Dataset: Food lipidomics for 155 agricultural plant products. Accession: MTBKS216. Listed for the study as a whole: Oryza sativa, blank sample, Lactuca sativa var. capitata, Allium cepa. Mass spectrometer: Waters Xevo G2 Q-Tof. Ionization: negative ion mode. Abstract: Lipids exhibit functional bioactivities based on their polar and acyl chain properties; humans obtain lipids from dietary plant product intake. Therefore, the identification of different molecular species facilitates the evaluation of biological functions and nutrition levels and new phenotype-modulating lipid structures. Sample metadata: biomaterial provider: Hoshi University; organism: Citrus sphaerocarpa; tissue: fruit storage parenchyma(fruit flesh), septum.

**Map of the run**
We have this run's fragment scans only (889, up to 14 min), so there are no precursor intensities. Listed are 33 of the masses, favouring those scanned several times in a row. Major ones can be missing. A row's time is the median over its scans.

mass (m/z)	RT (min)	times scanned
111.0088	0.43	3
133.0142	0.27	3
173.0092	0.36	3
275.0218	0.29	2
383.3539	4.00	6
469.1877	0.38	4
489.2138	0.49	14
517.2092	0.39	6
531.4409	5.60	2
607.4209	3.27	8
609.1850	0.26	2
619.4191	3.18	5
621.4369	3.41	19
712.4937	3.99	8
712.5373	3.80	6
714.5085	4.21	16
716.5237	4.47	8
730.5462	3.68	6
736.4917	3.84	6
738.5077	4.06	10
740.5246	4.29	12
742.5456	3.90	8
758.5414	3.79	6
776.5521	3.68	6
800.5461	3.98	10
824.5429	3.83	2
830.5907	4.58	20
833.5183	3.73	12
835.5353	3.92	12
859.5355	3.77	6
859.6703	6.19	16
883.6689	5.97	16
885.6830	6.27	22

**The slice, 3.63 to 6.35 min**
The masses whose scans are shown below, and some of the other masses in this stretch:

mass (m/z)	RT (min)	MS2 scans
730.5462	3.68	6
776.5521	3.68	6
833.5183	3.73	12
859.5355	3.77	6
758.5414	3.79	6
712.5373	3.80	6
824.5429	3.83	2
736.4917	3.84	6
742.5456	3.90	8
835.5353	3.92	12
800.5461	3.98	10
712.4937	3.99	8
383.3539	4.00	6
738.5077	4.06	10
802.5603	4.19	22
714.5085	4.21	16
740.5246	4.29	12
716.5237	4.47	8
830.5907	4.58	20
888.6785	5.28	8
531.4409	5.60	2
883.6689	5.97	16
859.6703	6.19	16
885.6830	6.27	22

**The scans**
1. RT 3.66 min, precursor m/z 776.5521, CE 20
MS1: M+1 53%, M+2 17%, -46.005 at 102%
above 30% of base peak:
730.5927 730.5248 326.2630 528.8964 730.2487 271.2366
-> Ion formula probably C41H78NO12-. Much of the strong signal is not assigned to this ion.

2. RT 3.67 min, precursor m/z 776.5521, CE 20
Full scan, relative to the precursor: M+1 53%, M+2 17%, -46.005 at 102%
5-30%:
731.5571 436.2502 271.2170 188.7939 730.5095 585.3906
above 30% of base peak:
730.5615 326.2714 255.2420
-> Ion formula probably C41H78NO12-.

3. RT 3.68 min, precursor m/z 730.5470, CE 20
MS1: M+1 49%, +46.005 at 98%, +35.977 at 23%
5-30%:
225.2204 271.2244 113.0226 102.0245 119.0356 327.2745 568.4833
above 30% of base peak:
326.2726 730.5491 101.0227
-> Composition C40H76NO10-; not identified further. A better scan would help confirm this.

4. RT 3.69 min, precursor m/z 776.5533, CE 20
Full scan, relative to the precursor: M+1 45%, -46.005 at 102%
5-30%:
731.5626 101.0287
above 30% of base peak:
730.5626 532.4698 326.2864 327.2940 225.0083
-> Ion formula probably C41H78NO12-.
Peak assignments: m/z 327.2940 C23H37N-• | m/z 326.2864 C23H36N-

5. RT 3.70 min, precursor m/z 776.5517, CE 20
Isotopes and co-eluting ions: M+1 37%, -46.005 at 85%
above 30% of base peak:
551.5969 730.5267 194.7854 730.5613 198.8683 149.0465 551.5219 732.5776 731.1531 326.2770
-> Ion formula probably C41H78NO12-.

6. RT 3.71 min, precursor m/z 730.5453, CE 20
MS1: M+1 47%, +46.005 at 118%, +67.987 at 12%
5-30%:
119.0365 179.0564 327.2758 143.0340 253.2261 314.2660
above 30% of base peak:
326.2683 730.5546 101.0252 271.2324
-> Low-mass fragments fit 101.0252 C4H5O3-. No formula scored well. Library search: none.

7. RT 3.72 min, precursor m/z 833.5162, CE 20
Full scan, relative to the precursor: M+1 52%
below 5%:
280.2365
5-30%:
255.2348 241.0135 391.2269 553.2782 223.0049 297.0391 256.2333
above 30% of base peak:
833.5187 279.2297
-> Composition C43H78O13P-; not identified further. Class: Glycerophospholipids.
Peak assignments: m/z 833.5187 precursor | m/z 553.2782 C25H46O11P- | m/z 255.2348 C16H31O2-

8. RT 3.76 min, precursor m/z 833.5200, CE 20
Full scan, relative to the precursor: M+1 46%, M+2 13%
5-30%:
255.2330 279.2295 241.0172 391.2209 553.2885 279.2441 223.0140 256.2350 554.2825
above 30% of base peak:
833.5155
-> Ion C43H78O13P-, likely [M-H]- of C43H79O13P; structure open.

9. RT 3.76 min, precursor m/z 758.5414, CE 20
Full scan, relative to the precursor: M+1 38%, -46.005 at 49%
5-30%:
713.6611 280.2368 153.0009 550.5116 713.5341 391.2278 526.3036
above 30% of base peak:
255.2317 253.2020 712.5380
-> Composition C41H76NO11-; not identified further. A better scan would help confirm this.
Peak assignments: m/z 712.5380 C40H74NO9- (CH2O2 lost) | m/z 550.5116 C39H66O-• | m/z 391.2278 C26H31O3- | m/z 255.2317 C16H31O2-

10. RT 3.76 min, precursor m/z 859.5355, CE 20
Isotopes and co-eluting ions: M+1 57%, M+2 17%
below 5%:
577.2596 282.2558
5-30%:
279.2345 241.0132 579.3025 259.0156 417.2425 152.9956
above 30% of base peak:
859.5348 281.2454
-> Composition C45H80O13P-; not identified further. Class: Glycerophospholipids.
Peak assignments: m/z 859.5348 precursor | m/z 279.2345 C18H31O2- | m/z 259.0156 C13H8O4P- | m/z 152.9956 C3H6O5P-

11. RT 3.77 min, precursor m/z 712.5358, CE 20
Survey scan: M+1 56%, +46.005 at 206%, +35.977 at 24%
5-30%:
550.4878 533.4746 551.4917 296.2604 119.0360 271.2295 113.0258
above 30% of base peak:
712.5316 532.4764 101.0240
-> Ion C40H74NO9-, likely [M-H]- of C40H75NO9; structure open.
Peak assignments: m/z 712.5316 precursor | m/z 550.4878 C34H64NO4- (C6H10O5 lost) | m/z 532.4764 C34H62NO3- (C6H12O6 lost) | m/z 296.2604 C18H34NO2- | m/z 271.2295 C16H31O3- | m/z 119.0360 C4H7O4- | m/z 101.0240 C4H5O3-

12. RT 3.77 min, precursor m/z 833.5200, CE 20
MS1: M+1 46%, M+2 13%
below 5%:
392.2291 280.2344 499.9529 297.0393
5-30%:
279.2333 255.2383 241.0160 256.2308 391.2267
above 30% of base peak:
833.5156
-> Ion C43H78O13P-, likely [M-H]- of C43H79O13P; structure open.
Peak assignments: m/z 833.5156 precursor | m/z 279.2333 C18H31O2-

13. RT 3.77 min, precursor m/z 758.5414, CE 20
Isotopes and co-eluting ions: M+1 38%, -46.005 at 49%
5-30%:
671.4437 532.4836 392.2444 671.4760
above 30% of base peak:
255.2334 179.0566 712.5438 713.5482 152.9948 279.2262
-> Elutes with scan 11, and the two masses fit one molecule, C40H75NO9, as [M-H]- there and [M+HCOO]- here. So this ion is probably C41H76NO11-.
Peak assignments: m/z 713.5482 C40H75NO9-• | m/z 671.4760 C37H67O10- (C4H9NO lost) | m/z 532.4836 C35H64O3-• | m/z 392.2444 C22H34NO5- | m/z 255.2334 C16H31O2- | m/z 179.0566 C6H11O6-

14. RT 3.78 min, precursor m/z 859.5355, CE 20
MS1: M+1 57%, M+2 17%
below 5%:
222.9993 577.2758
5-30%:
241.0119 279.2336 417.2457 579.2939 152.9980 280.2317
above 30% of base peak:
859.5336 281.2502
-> The fragments point to phosphatidylinositol: PI 18:1_18:2, C45H81O13P, [M-H]-.
Peak assignments: m/z 859.5336 precursor | m/z 579.2939 C27H48O11P- | m/z 577.2758 C27H46O11P- | m/z 417.2457 C28H33O3- | m/z 281.2502 C18H33O2- | m/z 279.2336 C18H31O2- | m/z 241.0119 C6H10O8P-

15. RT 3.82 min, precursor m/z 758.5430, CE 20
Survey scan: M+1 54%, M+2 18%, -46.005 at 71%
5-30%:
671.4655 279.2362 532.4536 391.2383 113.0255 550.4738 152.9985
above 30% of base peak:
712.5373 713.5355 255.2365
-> Comes out with scan 11, and the two masses fit one molecule, C40H75NO9, as [M-H]- there and [M+HCOO]- here. The ion is then C41H76NO11-.
Peak assignments: m/z 712.5373 C40H74NO9- (CH2O2 lost) | m/z 671.4655 C36H65NO10-• | m/z 532.4536 C34H60O4-• | m/z 113.0255 C5H5O3-

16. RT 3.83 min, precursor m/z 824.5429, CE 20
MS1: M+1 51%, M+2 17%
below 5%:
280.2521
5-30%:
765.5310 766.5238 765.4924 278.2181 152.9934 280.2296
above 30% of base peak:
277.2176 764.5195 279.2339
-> [M+HCOO]- of PC 18:2_18:3, C44H78NO8P (rule-based lipid annotation).
Peak assignments: m/z 765.5310 C43H76NO8P-• | m/z 764.5195 C43H75NO8P- (C2H4O2 lost) | m/z 280.2296 C17H30NO2- | m/z 279.2339 C18H31O2- | m/z 277.2176 C18H29O2-

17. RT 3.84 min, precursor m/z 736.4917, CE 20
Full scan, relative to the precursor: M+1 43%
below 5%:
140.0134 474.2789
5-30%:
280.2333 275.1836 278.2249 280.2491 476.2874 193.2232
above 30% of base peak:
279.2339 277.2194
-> Lipid: PE 18:2_18:3 (C41H72NO8P, [M-H]-).
Peak assignments: m/z 279.2339 C18H31O2- | m/z 277.2194 C18H29O2-

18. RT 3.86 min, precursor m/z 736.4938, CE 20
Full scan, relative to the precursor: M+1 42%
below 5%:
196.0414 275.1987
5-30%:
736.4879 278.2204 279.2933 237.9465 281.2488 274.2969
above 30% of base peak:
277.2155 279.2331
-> Lipid PE 36:5 (C41H72NO8P, [M-H]-); chains and positions are not fixed.
Peak assignments: m/z 736.4879 precursor | m/z 281.2488 C18H33O2- | m/z 279.2331 C18H31O2- | m/z 277.2155 C18H29O2-

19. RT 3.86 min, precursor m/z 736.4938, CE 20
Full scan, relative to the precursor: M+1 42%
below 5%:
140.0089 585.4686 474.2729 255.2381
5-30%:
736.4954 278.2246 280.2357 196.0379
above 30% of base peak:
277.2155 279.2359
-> phosphatidylethanolamine; PE 18:2_18:3; C41H72NO8P; [M-H]-.
Peak assignments: m/z 736.4954 precursor | m/z 277.2155 C18H29O2- | m/z 196.0379 C5H11NO5P-

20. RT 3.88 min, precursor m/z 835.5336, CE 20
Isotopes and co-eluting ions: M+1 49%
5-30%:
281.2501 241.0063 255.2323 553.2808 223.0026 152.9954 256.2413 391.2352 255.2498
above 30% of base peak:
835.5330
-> Ion C43H80O13P-, likely [M-H]- of C43H81O13P; structure open.
Peak assignments: m/z 835.5330 precursor | m/z 553.2808 C25H46O11P- | m/z 391.2352 C19H35O8- | m/z 281.2501 C18H33O2- | m/z 255.2323 C16H31O2- | m/z 152.9954 C3H6O5P-

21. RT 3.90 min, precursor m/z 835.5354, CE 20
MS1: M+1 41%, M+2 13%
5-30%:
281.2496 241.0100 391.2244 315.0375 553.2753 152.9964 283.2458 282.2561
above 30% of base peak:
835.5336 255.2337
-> Level 3: PI 16:0_18:1 | C43H81O13P | [M-H]-.
Peak assignments: m/z 835.5336 precursor | m/z 553.2753 C25H46O11P- | m/z 391.2244 C19H36O6P- | m/z 281.2496 C18H33O2- | m/z 255.2337 C16H31O2- | m/z 241.0100 C6H10O8P- | m/z 152.9964 C3H6O5P-

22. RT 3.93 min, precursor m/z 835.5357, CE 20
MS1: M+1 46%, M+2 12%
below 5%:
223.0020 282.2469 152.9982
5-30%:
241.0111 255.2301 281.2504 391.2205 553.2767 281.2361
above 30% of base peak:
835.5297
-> Composition C43H80O13P-; not identified further.
Peak assignments: m/z 835.5297 precursor | m/z 553.2767 C25H46O11P- | m/z 281.2504 C18H33O2- | m/z 241.0111 C6H10O8P-

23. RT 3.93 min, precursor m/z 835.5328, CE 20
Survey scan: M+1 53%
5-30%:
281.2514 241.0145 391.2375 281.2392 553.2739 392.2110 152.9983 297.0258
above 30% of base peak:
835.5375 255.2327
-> [M-H]- of PI 16:0_18:1, C43H81O13P (rule-based lipid annotation).
Peak assignments: m/z 835.5375 precursor | m/z 392.2110 C22H33O4P-• | m/z 297.0258 C12H9O9- | m/z 255.2327 C16H31O2-

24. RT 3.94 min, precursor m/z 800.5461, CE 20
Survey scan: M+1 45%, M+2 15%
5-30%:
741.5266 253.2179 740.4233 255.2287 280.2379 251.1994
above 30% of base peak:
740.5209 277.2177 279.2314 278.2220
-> Level 3: PC 16:1_18:2 | C42H78NO8P | [M+HCOO]-.
Peak assignments: m/z 740.5209 C41H75NO8P- (C2H4O2 lost) | m/z 279.2314 C18H31O2- | m/z 277.2177 C18H29O2- | m/z 253.2179 C16H29O2-

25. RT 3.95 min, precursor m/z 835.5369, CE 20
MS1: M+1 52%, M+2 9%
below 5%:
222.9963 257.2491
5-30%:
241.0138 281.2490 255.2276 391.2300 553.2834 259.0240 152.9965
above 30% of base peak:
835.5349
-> Composition C43H80O13P-; not identified further.
Peak assignments: m/z 835.5349 precursor | m/z 391.2300 C26H31O3- | m/z 281.2490 C18H33O2- | m/z 257.2491 C16H33O2- | m/z 152.9965 C3H6O5P-

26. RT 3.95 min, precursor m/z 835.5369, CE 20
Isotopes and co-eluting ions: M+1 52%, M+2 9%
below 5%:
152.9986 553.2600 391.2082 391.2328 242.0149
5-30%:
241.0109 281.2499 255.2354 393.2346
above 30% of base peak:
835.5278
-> PI 16:0_18:1, C43H81O13P, [M-H]-; phosphatidylinositol by its class-specific fragments.
Peak assignments: m/z 835.5278 precursor | m/z 391.2328 C19H35O8- | m/z 281.2499 C18H33O2- | m/z 241.0109 C6H10O8P-

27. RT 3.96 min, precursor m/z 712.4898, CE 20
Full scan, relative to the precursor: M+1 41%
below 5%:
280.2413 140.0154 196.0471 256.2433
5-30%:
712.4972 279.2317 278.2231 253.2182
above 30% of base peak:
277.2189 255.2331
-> Ion C39H71NO8P-, likely [M-H]- of C39H72NO8P; structure open.
Peak assignments: m/z 712.4972 precursor | m/z 279.2317 C18H31O2- | m/z 277.2189 C18H29O2- | m/z 255.2331 C16H31O2- | m/z 253.2182 C16H29O2-

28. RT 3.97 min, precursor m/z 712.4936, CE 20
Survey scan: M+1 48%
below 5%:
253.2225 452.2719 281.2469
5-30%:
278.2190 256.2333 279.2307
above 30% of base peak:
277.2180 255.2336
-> Lipid: PE 16:0_18:3 (C39H72NO8P, [M-H]-).
Peak assignments: m/z 277.2180 C18H29O2- | m/z 255.2336 C16H31O2-

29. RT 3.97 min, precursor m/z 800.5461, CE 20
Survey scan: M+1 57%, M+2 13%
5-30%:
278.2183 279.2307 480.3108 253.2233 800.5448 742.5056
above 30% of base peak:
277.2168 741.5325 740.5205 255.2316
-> Level 3: PC 16:0_18:3 | C42H78NO8P | [M+HCOO]-.
Peak assignments: m/z 800.5448 precursor | m/z 742.5056 C40H73NO9P- (C3H6O lost) | m/z 741.5325 C41H76NO8P-• | m/z 740.5205 C41H75NO8P- (C2H4O2 lost) | m/z 480.3108 C23H47NO7P- | m/z 277.2168 C18H29O2- | m/z 255.2316 C16H31O2-

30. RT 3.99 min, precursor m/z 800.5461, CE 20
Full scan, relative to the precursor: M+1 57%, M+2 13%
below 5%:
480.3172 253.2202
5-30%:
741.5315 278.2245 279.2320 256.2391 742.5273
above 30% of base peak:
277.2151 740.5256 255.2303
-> The fragments point to phosphatidylcholine: PC 16:0_18:3, C42H78NO8P, [M+HCOO]-.
Peak assignments: m/z 740.5256 C41H75NO8P- (C2H4O2 lost) | m/z 279.2320 C18H31O2-

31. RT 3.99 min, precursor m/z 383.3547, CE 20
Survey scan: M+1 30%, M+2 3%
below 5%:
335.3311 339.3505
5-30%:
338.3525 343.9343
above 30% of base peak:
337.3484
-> Level 2: 2-Hydroxylignoceric acid | C24H48O3 | [M-H]- | CCCCCCCCCCCCCCCCCCCCCCC(O)C(=O)O Lipid shorthand: FA 24:0;O. Chain isomers are possible.
Peak assignments: m/z 337.3484 C23H45O- (CH2O2 lost) | m/z 335.3311 C23H43O- (CH4O2 lost)

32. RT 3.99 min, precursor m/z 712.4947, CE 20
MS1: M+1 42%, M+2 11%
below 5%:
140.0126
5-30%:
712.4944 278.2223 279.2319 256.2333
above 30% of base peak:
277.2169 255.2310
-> The fragments point to phosphatidylethanolamine: PE 16:0_18:3, C39H72NO8P, [M-H]-.
Peak assignments: m/z 712.4944 precursor | m/z 279.2319 C18H31O2- | m/z 277.2169 C18H29O2- | m/z 255.2310 C16H31O2-

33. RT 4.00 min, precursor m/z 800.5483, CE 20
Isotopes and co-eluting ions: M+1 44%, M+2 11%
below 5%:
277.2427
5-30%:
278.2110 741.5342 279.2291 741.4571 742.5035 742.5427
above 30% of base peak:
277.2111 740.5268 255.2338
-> Ion C43H79NO10P-, likely [M+HCOO]- of C42H78NO8P; structure open.
Peak assignments: m/z 742.5035 C40H73NO9P- (C3H6O lost) | m/z 740.5268 C41H75NO8P- (C2H4O2 lost) | m/z 278.2110 C17H28NO2- | m/z 255.2338 C16H31O2-

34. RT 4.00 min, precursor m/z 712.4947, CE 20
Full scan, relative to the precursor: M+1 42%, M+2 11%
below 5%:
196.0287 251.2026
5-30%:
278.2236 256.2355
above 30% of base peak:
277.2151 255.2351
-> [M-H]- of PE 16:0_18:3, C39H72NO8P (rule-based lipid annotation).
Peak assignments: m/z 277.2151 C18H29O2-

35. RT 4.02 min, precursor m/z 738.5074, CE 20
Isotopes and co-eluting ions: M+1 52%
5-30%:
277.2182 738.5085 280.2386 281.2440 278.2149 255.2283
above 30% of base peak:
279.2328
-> [M-H]- of PE 18:2_18:2, C41H74NO8P (rule-based lipid annotation).
Peak assignments: m/z 738.5085 precursor | m/z 279.2328 C18H31O2- | m/z 277.2182 C18H29O2-

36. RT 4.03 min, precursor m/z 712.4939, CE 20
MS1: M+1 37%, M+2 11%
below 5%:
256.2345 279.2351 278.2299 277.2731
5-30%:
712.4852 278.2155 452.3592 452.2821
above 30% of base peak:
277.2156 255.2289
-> Ion C39H71NO8P-, likely [M-H]- of C39H72NO8P; structure open. Class: Glycerophospholipids.
Peak assignments: m/z 712.4852 precursor | m/z 277.2156 C18H29O2-

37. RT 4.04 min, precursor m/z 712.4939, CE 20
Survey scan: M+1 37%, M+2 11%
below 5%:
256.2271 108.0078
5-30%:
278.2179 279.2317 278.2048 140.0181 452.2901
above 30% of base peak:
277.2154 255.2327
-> Ion C39H71NO8P-, likely [M-H]- of C39H72NO8P; structure open. Class: Glycerophospholipids.
Peak assignments: m/z 279.2317 C18H31O2- | m/z 277.2154 C18H29O2- | m/z 256.2271 C15H30NO2- | m/z 255.2327 C16H31O2-

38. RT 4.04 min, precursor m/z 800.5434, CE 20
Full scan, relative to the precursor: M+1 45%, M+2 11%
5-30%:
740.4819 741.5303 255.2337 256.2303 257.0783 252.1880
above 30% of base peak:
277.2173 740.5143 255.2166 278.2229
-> Ion C43H79NO10P-, likely [M+HCOO]- of C42H78NO8P; structure open.
Peak assignments: m/z 741.5303 C41H76NO8P-• | m/z 740.4819 C40H71NO9P- (C3H8O lost) | m/z 277.2173 C18H29O2- | m/z 257.0783 C8H18O7P- | m/z 255.2337 C16H31O2-

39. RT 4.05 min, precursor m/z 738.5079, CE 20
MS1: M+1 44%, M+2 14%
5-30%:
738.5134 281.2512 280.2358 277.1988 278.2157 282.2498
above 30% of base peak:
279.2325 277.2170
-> phosphatidylethanolamine; PE 18:2_18:2; C41H74NO8P; [M-H]-.
Peak assignments: m/z 738.5134 precursor | m/z 279.2325 C18H31O2- | m/z 277.2170 C18H29O2-

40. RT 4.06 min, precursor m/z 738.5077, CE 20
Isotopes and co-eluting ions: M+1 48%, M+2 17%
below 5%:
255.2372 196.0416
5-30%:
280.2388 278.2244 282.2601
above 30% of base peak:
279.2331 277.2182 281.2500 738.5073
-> Lipid: PE 36:4 (C41H74NO8P, [M-H]-).
Peak assignments: m/z 738.5073 precursor | m/z 281.2500 C18H33O2- | m/z 279.2331 C18H31O2- | m/z 277.2182 C18H29O2-

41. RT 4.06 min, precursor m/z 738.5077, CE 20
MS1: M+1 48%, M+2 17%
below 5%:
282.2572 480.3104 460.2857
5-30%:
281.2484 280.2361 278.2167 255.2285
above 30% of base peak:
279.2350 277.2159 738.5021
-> [M-H]- of PE 18:2_18:2, C41H74NO8P (rule-based lipid annotation).
Peak assignments: m/z 738.5021 precursor | m/z 281.2484 C18H33O2- | m/z 279.2350 C18H31O2- | m/z 277.2159 C18H29O2-

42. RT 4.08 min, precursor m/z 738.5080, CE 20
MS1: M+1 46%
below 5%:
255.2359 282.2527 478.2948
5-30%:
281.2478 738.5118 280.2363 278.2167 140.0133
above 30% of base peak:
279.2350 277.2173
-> [M-H]- of PE 18:2_18:2, C41H74NO8P (rule-based lipid annotation).
Peak assignments: m/z 738.5118 precursor | m/z 281.2478 C18H33O2- | m/z 279.2350 C18H31O2- | m/z 277.2173 C18H29O2-

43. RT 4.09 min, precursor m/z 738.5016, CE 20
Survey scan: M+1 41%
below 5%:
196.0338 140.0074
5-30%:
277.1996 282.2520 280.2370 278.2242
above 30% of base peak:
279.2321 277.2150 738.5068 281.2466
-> Ion C41H73NO8P-, likely [M-H]- of C41H74NO8P; structure open.
Peak assignments: m/z 738.5068 precursor | m/z 281.2466 C18H33O2- | m/z 279.2321 C18H31O2-

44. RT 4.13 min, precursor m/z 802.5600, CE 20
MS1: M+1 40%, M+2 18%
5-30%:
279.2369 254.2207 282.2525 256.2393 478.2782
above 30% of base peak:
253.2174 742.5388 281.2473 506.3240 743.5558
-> PC 16:1_18:1, C42H80NO8P, [M+HCOO]-; phosphatidylcholine by its class-specific fragments.
Peak assignments: m/z 742.5388 C41H77NO8P- (C2H4O2 lost) | m/z 506.3240 C25H49NO7P- | m/z 478.2782 C19H45NO10P- | m/z 281.2473 C18H33O2- | m/z 253.2174 C16H29O2-

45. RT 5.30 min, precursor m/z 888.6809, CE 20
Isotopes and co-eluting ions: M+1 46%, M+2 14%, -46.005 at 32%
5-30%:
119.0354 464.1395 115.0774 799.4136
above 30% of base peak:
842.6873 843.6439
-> Ion formula probably C49H94NO12-.

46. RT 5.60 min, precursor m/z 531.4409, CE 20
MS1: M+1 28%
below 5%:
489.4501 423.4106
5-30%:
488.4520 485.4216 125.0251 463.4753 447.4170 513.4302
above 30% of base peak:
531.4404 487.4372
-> Ion formula probably C34H59O4-. A better scan would help confirm this.

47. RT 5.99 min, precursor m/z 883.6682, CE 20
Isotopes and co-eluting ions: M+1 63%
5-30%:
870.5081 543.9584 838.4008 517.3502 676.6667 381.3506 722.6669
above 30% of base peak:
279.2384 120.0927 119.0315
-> Ion formula probably C54H91O9-. Much of the strong signal is not assigned to this ion.

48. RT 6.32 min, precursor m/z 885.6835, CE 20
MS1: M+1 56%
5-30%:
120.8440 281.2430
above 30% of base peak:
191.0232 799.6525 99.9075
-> Ion formula probably C54H93O9-.

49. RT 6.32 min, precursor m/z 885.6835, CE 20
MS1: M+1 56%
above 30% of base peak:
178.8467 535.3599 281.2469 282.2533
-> Ion formula probably C54H93O9-.
Peak assignments: m/z 535.3599 C31H51O7- | m/z 281.2469 C18H33O2-

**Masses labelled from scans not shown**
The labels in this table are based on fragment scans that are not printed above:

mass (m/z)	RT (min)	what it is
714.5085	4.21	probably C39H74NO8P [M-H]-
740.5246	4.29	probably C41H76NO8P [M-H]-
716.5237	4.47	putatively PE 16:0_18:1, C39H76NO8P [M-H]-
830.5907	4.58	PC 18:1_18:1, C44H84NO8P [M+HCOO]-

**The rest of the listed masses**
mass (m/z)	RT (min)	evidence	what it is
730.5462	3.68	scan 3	probably C40H76NO10-
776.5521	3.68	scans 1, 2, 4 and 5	tentatively C41H78NO12- (the spectrum may be mixed)
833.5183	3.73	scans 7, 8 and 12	probably C43H79O13P [M-H]-
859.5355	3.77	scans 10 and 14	PI 18:1_18:2, C45H81O13P [M-H]-
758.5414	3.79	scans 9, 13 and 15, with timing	probably [M+HCOO]- of the molecule that gives 712.5373 (C40H75NO9)
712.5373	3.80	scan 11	probably C40H75NO9 [M-H]-
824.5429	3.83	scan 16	PC 18:2_18:3, C44H78NO8P [M+HCOO]-
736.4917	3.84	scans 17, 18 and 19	PE 18:2_18:3, C41H72NO8P [M-H]-
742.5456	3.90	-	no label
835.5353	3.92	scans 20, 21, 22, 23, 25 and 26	PI 16:0_18:1, C43H81O13P [M-H]-
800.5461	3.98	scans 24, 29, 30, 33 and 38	PC 16:1_18:2, C42H78NO8P [M+HCOO]-
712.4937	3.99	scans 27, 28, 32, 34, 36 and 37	PE 16:0_18:3, C39H72NO8P [M-H]-
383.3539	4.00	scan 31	putatively 2-Hydroxylignoceric acid or an isomer, C24H48O3 [M-H]-
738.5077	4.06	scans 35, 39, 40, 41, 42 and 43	PE 18:2_18:2, C41H74NO8P [M-H]-
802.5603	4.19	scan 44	PC 16:1_18:1, C42H80NO8P [M+HCOO]-
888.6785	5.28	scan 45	tentatively C49H94NO12-
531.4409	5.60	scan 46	tentatively C34H59O4-
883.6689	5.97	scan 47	tentatively C54H91O9- (the spectrum may be mixed)
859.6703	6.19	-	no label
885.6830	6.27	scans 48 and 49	tentatively C54H93O9-

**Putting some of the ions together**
- At 3.80 min, 2 masses probably come from one molecule, C40H75NO9: 712.5373 [M-H]- and 758.5414 [M+HCOO]-.